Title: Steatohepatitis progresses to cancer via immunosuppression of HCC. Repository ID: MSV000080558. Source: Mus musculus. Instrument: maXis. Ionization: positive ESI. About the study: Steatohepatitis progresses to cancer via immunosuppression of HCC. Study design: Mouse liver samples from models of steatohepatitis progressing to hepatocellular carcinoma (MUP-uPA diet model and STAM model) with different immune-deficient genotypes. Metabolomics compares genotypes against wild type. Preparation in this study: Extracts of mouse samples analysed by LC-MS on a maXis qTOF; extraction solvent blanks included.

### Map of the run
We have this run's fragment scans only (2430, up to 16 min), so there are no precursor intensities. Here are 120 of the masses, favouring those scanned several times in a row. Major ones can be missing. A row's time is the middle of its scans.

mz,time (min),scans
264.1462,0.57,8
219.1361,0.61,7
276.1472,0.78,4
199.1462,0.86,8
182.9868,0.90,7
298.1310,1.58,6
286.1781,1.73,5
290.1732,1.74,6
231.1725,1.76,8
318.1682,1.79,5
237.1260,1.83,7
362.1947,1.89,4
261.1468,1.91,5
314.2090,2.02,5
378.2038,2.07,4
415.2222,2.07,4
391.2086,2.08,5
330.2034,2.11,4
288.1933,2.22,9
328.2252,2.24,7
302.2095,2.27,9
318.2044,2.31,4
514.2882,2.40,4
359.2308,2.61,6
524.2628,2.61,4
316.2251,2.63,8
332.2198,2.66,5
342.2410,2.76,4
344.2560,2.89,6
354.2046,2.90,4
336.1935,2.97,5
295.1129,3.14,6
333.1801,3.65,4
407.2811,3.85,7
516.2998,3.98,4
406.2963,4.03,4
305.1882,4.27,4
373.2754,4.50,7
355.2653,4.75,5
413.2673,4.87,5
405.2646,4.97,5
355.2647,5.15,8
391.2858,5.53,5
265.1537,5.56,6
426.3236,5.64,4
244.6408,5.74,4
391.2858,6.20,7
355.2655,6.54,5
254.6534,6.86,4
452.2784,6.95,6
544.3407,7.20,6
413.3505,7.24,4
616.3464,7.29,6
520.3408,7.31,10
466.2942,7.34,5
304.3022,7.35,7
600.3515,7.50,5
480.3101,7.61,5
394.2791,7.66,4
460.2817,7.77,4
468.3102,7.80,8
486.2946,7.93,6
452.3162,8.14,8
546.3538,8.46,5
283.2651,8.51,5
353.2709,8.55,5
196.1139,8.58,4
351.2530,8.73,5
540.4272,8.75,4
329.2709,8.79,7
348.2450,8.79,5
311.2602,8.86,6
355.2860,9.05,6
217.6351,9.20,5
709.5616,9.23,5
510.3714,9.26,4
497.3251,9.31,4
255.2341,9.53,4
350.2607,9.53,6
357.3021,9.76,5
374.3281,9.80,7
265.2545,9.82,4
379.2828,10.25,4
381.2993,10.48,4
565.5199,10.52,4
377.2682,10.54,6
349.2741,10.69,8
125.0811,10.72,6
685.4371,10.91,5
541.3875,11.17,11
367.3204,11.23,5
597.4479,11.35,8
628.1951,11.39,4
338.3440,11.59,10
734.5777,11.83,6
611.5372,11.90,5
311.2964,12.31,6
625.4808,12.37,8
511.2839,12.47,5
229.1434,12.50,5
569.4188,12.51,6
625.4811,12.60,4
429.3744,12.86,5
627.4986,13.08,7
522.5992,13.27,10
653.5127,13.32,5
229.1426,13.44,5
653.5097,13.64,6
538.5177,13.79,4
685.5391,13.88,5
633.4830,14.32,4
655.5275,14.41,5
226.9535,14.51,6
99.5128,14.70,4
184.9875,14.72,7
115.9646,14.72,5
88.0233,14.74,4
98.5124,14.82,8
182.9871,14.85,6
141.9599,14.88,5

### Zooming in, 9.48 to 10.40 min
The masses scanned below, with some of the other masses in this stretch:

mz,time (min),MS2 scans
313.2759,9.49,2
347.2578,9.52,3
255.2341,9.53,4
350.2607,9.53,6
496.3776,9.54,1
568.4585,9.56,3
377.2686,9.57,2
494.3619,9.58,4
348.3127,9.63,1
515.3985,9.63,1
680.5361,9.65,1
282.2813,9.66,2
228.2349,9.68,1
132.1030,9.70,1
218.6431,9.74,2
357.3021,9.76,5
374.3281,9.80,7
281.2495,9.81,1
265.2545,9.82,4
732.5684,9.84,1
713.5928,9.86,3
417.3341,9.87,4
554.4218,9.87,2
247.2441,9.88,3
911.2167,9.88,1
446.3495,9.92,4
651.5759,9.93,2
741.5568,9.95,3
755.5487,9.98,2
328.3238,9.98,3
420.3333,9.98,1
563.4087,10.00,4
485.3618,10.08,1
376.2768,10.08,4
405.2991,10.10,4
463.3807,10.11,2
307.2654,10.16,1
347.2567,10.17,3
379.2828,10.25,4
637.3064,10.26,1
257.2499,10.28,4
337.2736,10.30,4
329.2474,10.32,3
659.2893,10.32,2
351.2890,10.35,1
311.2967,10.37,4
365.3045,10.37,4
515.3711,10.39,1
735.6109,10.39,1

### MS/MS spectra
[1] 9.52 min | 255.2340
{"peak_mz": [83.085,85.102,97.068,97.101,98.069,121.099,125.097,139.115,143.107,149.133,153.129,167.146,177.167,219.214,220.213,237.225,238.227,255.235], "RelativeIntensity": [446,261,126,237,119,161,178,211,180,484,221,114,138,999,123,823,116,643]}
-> The ion is C16H31O2+.

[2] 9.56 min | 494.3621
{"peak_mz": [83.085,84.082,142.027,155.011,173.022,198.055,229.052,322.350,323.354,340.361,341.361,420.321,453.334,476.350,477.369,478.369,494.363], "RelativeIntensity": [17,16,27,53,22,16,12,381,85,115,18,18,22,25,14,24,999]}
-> Level 3: C25H52NO6P | [M+H]+ | LPE O-20:1 or isomer. Compound class: ether lysophosphatidylethanolamine.

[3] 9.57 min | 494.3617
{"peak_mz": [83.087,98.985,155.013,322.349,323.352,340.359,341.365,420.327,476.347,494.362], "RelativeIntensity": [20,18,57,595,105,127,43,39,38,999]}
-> C25H52NO6P, [M+H]+: LPE O-20:1 or an isomer (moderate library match).

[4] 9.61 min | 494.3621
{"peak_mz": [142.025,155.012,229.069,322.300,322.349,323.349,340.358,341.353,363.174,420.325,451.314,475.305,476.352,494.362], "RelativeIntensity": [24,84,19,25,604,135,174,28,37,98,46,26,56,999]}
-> C25H52NO6P, [M+H]+: LPE O-20:1 or an isomer (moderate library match). Compound class: ether lysophosphatidylethanolamine.

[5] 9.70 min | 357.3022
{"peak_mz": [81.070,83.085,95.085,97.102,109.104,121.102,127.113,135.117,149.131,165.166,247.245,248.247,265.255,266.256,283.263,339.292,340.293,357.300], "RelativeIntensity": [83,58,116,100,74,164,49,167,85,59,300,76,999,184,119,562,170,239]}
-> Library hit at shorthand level: MG 18:1 | C21H40O4 | [M+H]+. Class: monoacylglycerol.

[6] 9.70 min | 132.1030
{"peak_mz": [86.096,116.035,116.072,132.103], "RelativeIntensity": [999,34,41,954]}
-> Likely formula C6H13NO2 ([M+H]+, ion C6H14NO2+).
Possible structures for C6H13NO2 [M+H]+ (probability):
- 2-(propylamino)propanoic acid, CCCNC(C)C(=O)O 0.07
- Leucine, CC(C)CC(N)C(=O)O 0.07
- something else 0.86

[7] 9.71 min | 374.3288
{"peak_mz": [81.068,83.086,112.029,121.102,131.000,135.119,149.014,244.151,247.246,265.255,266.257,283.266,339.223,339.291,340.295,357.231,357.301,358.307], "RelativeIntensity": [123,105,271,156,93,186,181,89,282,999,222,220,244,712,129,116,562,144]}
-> Appears at about the same time as scan 5, and the two masses fit one molecule, C21H40O4, as [M+H]+ there and [M+NH4]+ here. Lipid MG 18:1 (C21H40O4, [M+NH4]+); chains and positions are not fixed.

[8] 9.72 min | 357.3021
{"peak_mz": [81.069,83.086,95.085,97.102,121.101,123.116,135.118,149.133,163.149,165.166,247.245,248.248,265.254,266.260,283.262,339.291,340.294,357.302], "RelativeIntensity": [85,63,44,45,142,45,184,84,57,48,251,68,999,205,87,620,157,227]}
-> Lipid MG 18:1 (C21H40O4, [M+H]+), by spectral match. Belongs to monoacylglycerol.

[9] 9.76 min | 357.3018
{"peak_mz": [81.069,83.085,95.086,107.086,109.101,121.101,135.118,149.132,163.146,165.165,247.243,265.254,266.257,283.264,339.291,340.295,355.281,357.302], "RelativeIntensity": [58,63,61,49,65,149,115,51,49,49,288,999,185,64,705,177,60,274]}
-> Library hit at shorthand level: MG 18:1 | C21H40O4 | [M+H]+. Double-bond position and branching are not determined.

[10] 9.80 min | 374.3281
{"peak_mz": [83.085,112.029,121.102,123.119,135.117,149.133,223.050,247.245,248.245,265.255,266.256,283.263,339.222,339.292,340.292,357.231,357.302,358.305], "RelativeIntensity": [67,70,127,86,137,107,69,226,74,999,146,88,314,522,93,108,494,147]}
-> Appears at about the same time as scan 5, and together they fit one molecule, C21H40O4, as [M+H]+ there and [M+NH4]+ here. Lipid MG 18:1 (C21H40O4, [M+NH4]+); chains and positions are not fixed.

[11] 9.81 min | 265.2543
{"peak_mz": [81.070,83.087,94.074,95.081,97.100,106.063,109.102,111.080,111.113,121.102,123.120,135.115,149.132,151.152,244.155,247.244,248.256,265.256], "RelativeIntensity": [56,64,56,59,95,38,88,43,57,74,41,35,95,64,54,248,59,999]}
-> The ion is C18H33O+. Possibly formed in the source.

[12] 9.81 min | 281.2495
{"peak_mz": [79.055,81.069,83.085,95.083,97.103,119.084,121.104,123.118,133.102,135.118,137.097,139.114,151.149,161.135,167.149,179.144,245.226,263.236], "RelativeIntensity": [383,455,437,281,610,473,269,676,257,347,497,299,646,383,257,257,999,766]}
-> C18H32O2, [M+H]+: FA 18:2 or an isomer (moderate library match).

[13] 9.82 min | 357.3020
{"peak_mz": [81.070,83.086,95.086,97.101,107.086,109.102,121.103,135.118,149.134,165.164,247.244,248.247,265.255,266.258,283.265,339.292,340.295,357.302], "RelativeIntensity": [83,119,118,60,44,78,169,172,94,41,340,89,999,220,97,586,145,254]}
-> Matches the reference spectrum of MG 18:1: C21H40O4, ion [M+H]+.

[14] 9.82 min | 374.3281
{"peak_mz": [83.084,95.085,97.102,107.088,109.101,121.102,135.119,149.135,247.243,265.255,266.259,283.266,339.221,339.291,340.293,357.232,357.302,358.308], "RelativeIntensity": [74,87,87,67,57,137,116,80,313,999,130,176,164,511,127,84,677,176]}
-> Elutes with scan 5, and together they fit one molecule, C21H40O4, as [M+H]+ there and [M+NH4]+ here. Lipid MG 18:1 (C21H40O4, [M+NH4]+); chains and positions are not fixed.

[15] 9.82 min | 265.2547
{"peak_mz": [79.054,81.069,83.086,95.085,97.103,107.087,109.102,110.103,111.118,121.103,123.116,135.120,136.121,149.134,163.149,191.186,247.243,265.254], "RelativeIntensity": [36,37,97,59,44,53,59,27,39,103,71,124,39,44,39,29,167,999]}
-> The ion is C18H33O+. Possibly formed in the source.

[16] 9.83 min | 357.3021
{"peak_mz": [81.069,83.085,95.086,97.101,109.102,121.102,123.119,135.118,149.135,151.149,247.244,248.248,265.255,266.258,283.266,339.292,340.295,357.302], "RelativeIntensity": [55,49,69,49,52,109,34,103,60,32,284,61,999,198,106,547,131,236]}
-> Lipid MG 18:1 (C21H40O4, [M+H]+), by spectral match. Class: monoacylglycerol.

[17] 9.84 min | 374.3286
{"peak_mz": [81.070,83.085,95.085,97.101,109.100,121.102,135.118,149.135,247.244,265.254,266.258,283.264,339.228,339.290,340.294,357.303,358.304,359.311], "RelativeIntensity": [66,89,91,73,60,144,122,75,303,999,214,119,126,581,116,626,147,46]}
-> Comes out with scan 5, and the two masses fit one molecule, C21H40O4, as [M+H]+ there and [M+NH4]+ here. Lipid MG 18:1 (C21H40O4, [M+NH4]+); chains and positions are not fixed.

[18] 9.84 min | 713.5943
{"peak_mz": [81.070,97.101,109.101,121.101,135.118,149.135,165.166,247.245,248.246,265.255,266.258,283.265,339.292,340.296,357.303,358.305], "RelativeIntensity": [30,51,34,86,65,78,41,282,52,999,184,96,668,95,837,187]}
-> The ion is C42H81O8+.

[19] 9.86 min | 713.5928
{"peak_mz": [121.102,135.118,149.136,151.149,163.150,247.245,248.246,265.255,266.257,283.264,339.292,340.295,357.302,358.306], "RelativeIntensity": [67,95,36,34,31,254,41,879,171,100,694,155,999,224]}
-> The ion is C42H81O8+. Likely class: Glycerolipids.

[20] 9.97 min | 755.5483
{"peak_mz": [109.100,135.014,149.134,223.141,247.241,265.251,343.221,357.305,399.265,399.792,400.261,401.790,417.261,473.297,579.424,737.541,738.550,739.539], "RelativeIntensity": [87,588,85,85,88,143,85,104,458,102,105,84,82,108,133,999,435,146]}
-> Losses from the precursor: H2O to 737.541. Low-mass fragments fit 149.134 C11H17+. Ranked ion formulas (unconfirmed): C47H71N4O4+ 0.15. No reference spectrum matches.

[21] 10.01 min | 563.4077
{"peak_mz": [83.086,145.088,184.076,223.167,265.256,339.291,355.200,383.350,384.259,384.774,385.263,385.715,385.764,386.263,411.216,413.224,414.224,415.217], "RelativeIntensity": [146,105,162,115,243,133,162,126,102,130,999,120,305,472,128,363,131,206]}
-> Low-mass fragments fit 83.086 C6H11+. No formula scored well. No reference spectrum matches.

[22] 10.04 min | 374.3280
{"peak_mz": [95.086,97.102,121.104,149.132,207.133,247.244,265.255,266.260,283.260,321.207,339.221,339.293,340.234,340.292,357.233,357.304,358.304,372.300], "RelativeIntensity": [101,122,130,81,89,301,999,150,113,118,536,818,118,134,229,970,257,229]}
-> This mass peaks at the same time as that of scan 5, and the two masses fit one molecule, C21H40O4, as [M+H]+ there and [M+NH4]+ here. Lipid MG 18:1 (C21H40O4, [M+NH4]+); chains and positions are not fixed.

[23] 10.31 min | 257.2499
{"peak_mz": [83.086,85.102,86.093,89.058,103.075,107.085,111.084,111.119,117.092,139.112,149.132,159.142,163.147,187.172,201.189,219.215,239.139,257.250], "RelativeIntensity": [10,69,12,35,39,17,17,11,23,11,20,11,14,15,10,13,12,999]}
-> The ion is C16H33O2+. Likely class: Fatty Acyls.
Possible structures for C16H32O2 [M+H]+ (probability):
- Methyl pentadecanoate, CCCCCCCCCCCCCCC(=O)OC 0.21
- 10,13-dimethyltetradecanoic acid, CC(C)CCC(C)CCCCCCCCC(=O)O 0.04
- something else 0.75

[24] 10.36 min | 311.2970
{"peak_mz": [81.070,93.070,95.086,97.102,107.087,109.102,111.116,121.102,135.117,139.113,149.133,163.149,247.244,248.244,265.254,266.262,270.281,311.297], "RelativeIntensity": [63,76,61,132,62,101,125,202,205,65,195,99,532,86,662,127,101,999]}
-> Tentative: FA 18:1 ethyl ester (C20H38O2, [M+H]+).

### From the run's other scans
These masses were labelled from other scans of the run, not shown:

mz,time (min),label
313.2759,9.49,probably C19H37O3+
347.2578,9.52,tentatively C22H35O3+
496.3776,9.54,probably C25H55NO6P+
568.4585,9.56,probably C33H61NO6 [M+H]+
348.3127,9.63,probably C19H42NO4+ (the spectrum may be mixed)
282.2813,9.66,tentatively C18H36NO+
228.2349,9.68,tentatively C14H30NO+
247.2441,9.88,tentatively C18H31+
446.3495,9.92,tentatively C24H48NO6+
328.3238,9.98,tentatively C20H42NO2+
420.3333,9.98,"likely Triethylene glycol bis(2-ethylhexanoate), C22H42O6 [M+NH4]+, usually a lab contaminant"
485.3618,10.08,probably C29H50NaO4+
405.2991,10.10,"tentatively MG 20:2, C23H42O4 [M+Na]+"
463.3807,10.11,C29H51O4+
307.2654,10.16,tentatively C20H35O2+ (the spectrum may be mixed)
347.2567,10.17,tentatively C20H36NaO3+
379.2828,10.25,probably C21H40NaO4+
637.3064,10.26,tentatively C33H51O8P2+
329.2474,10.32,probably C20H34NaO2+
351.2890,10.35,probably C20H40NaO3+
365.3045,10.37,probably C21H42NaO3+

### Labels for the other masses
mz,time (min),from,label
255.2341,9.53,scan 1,C16H31O2+
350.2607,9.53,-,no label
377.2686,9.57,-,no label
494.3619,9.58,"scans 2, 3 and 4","tentatively LPE O-20:1 or an isomer, C25H52NO6P [M+H]+"
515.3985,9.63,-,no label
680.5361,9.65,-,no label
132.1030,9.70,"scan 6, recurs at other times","probably C6H13NO2 [M+H]+ (perhaps background, or a peak's tail)"
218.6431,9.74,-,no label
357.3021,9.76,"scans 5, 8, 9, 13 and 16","putatively MG 18:1, C21H40O4 [M+H]+"
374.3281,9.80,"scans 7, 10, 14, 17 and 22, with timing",probably [M+NH4]+ of the molecule that gives 357.3021 (putatively MG 18:1)
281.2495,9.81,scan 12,"tentatively FA 18:2 or an isomer, C18H32O2 [M+H]+"
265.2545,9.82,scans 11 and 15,C18H33O+
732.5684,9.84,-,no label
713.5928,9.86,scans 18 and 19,C42H81O8+
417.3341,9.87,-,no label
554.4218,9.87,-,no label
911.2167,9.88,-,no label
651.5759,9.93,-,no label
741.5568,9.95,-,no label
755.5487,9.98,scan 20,no label
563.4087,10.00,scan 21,no label
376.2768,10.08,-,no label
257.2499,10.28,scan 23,C16H33O2+
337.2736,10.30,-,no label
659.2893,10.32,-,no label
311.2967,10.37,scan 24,"tentatively FA 18:1 ethyl ester or an isomer, C20H38O2 [M+H]+"
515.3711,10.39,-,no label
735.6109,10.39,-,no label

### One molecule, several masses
- At 9.76 min, 2 masses probably come from one molecule, putatively MG 18:1 (C21H40O4): 357.3021 [M+H]+ and 374.3281 [M+NH4]+.